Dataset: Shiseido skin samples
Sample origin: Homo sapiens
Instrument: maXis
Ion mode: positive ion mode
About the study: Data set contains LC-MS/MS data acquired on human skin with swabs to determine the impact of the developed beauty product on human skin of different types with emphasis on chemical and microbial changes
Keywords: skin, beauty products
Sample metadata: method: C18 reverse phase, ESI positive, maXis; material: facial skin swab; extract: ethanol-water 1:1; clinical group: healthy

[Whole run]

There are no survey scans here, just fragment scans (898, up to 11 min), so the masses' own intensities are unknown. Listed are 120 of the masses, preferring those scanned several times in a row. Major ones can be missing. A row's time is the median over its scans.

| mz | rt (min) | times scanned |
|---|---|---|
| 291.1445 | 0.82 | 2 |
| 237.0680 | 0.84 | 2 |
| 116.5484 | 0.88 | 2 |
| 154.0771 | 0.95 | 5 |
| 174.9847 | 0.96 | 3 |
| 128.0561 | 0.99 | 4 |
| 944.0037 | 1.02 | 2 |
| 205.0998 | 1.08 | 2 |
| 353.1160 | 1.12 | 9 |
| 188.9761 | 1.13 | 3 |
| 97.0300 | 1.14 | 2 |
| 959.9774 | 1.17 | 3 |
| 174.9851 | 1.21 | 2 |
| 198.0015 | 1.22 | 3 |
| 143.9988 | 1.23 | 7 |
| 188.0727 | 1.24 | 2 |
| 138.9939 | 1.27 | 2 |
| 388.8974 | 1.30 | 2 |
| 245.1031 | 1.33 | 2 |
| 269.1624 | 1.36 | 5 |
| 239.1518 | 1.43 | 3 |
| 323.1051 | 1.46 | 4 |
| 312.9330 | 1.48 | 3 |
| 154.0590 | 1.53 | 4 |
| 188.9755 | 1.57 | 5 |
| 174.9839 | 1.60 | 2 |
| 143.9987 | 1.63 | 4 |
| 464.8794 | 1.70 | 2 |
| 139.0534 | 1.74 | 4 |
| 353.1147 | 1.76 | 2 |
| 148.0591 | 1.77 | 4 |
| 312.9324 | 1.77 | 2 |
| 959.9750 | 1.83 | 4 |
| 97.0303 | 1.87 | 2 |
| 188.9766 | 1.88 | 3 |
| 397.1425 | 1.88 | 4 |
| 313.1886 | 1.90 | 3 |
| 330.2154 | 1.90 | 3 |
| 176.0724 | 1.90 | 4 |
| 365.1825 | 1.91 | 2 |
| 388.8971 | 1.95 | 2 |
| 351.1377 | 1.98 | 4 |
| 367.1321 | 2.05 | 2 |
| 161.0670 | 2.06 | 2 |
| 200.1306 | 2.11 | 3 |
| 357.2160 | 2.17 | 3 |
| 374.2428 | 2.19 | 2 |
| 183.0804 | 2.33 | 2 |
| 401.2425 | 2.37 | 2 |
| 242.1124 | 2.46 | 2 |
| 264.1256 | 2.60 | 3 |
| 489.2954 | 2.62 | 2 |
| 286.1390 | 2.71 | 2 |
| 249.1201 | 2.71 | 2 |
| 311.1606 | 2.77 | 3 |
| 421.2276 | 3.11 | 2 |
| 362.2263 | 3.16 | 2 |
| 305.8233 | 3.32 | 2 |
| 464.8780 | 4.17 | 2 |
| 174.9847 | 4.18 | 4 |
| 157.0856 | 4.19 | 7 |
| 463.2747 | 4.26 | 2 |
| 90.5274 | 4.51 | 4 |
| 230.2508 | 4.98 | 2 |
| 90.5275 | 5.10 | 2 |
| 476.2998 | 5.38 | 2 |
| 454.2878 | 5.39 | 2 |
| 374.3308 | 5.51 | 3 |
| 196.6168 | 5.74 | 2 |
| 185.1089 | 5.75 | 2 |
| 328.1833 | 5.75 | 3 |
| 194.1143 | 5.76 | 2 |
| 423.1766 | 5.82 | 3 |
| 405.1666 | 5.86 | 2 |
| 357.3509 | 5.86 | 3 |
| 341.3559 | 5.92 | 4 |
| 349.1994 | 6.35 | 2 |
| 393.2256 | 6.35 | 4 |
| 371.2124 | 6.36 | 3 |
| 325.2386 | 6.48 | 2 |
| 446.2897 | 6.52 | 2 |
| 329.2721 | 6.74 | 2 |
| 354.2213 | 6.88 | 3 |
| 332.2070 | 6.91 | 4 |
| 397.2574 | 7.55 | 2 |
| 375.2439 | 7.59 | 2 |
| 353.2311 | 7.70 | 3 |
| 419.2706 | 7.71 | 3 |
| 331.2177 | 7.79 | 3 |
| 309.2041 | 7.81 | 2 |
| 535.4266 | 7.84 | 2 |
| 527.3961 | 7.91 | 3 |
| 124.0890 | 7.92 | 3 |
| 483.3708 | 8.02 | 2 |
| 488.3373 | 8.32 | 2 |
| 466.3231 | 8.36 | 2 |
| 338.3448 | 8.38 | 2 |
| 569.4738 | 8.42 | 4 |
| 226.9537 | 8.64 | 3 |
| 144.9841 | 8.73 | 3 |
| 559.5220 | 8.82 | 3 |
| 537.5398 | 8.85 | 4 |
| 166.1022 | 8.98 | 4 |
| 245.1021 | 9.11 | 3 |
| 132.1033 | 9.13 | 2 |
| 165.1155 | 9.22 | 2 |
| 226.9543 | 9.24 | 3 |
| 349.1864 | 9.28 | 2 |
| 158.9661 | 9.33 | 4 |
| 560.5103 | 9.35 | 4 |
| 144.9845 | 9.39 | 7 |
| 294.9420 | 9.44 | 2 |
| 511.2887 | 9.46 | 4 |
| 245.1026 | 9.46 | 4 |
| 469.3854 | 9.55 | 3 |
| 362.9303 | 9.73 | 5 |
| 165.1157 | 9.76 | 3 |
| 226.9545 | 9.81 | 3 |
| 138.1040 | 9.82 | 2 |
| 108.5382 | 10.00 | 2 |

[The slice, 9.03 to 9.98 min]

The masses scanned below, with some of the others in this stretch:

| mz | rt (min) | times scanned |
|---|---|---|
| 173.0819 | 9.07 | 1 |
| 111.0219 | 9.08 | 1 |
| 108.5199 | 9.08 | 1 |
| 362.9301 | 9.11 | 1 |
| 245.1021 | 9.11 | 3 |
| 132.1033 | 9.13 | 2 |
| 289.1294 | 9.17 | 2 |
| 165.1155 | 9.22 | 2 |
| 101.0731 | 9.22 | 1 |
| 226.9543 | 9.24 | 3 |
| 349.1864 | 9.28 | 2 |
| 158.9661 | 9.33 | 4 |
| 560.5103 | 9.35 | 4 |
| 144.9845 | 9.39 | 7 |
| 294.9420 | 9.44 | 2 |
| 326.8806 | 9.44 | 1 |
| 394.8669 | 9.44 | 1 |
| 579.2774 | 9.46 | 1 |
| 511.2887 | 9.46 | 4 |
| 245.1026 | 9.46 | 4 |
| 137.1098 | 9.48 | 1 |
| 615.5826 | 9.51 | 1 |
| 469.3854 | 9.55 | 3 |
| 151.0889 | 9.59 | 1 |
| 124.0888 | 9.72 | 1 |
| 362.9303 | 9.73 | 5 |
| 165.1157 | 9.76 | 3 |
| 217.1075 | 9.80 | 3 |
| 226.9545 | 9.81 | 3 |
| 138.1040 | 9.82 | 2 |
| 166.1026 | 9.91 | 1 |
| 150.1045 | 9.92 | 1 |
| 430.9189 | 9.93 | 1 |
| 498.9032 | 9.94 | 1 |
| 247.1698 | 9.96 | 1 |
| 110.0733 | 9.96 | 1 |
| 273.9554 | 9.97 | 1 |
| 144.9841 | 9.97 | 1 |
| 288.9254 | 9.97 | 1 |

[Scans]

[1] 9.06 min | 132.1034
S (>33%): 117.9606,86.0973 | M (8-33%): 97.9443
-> Best ion formula, uncertain: C6H14NO2+. (p = 0.54).
Structure candidates for C6H13NO2 [M+H]+, most likely first: 0.26 Leucine, CC(C)CC(N)C(=O)O; 0.74 not listed
Peak formulas, by exact mass: 86.0973: C5H12N+ (loss of CH2O2)

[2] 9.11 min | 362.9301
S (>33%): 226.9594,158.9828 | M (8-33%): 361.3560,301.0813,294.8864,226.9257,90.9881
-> Reads as salt cluster ion. This scan alone may not settle the call. (p = 0.73)

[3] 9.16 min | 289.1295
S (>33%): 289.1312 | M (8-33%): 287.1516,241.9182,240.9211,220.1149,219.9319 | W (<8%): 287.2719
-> Best ion formula, uncertain: C14H17N4O3+. This scan alone may not settle the call.

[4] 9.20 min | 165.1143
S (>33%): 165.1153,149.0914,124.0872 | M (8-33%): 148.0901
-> Best ion formula, uncertain: C8H13N4+. This scan alone may not settle the call.

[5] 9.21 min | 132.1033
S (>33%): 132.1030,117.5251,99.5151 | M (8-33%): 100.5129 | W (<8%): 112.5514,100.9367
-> Best ion formula, uncertain: C6H14NO2+. This scan alone may not settle the call.

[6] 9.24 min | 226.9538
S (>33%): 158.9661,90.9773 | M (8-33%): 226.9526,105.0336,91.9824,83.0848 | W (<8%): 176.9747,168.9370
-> Reads as salt cluster ion. (p = 0.97)

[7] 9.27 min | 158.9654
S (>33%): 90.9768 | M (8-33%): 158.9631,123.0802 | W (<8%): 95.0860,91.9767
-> Reads as salt cluster ion. This scan alone may not settle the call. (p = 0.95)

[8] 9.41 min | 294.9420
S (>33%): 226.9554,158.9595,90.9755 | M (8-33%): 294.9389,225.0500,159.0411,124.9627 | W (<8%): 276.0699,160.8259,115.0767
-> Reads as salt cluster ion. (p = 0.80)

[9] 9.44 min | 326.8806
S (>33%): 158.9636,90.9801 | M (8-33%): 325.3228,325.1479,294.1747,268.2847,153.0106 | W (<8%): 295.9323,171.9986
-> Reads as inorganic or metal-containing ion. This scan alone may not settle the call. (p = 0.73)

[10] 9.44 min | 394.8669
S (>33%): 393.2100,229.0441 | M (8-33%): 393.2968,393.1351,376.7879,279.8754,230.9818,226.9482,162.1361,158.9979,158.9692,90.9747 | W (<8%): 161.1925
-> Reads as salt cluster ion (C3H7O8Cl2Na5K+). This scan alone may not settle the call. (p = 0.94)

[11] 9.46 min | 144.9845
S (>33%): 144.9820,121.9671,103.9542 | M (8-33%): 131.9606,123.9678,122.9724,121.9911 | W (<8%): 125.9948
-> Best ion formula, uncertain: C5H2N2NaS+. This scan alone may not settle the call. Some main peaks are unassigned, so the spectrum may be mixed.

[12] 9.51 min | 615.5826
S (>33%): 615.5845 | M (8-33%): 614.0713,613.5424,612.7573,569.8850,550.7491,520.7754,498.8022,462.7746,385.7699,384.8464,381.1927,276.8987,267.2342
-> Best ion formula, uncertain: C38H76N2NaO2+. This ion alone may not settle the call. Some main peaks are unassigned, so the spectrum may be mixed.

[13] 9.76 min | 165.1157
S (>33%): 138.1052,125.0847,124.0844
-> Best ion formula, uncertain: C8H13N4+. This scan alone may not settle the call.

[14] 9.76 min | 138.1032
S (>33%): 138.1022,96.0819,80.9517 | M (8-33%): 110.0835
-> C7H12N3+; most likely C7H11N3 as [M+H]+. No structure assigned. (p = 0.88).
Structure candidates for C7H11N3 [M+H]+, most likely first: 0.09 5-methyl-3,3a,6,7-tetrahydropyrazolo[1,5-a]pyrimidine, CC1=NC2CC=NN2CC1; 0.05 2,4,6-triaminotoluene, Cc1c(N)cc(N)cc1N; 0.03 4,5,6,7-tetrahydro-3aH-indazol-3-amine, NC1=NN=C2CCCCC12; 0.83 not listed
Peak formulas, by exact mass: 96.0819: C6H10N+ (loss of CH2N2); 138.1022: precursor

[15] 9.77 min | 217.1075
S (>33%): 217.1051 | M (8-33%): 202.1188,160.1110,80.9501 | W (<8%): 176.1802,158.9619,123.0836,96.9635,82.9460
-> Reads as inorganic or metal-containing ion. This scan alone may not settle the call. (p = 0.68)

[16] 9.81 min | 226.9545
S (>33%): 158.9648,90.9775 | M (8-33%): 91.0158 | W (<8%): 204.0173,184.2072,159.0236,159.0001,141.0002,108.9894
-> Reads as salt cluster ion. This scan alone may not settle the call. (p = 0.92)

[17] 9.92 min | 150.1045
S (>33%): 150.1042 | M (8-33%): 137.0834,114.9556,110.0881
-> Best ion formula, uncertain: C8H12N3+. This scan alone may not settle the call.

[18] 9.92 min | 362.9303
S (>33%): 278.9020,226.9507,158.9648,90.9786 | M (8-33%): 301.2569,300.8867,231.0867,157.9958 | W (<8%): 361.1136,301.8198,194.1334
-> Reads as inorganic or metal-containing ion. (p = 0.80)

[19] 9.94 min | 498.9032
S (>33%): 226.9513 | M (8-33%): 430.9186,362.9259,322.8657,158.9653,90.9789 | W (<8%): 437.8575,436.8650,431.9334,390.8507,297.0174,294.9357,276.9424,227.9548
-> Reads as salt cluster ion. (p = 0.80)

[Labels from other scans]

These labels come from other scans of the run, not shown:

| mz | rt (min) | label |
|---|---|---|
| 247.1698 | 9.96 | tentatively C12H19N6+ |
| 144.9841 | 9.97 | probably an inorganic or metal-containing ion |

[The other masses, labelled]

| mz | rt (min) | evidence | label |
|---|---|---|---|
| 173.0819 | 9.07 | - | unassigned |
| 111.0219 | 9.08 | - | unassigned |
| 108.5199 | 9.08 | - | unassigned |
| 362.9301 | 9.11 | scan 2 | probably a salt cluster ion |
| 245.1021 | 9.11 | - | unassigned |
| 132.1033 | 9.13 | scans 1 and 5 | tentatively C6H14NO2+ |
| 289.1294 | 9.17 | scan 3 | tentatively C14H17N4O3+ |
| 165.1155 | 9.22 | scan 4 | tentatively C8H13N4+ |
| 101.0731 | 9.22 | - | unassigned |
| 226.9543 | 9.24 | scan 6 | probably a salt cluster ion |
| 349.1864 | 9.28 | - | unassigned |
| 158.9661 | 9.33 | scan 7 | probably a salt cluster ion |
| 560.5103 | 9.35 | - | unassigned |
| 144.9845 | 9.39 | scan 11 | tentatively C5H2N2NaS+ (the spectrum may be mixed) |
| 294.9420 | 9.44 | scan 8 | probably a salt cluster ion |
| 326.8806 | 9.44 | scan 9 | probably an inorganic or metal-containing ion |
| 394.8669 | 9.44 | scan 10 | probably a salt cluster ion |
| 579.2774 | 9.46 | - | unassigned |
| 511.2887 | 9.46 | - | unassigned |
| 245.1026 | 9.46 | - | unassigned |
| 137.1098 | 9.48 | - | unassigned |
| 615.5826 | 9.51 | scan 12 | tentatively C38H76N2NaO2+ (the spectrum may be mixed) |
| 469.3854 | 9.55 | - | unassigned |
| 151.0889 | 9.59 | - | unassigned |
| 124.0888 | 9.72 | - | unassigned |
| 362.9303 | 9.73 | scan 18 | probably an inorganic or metal-containing ion |
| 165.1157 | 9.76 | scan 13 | tentatively C8H13N4+ |
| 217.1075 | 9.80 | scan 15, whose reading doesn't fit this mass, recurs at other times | unassigned (perhaps background, or a peak's tail) |
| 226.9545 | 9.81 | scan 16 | probably a salt cluster ion |
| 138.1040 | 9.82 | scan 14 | probably C7H11N3 [M+H]+ |
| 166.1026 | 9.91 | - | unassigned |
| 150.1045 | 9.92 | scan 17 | tentatively C8H12N3+ |
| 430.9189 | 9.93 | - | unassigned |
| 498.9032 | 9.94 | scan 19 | probably a salt cluster ion |
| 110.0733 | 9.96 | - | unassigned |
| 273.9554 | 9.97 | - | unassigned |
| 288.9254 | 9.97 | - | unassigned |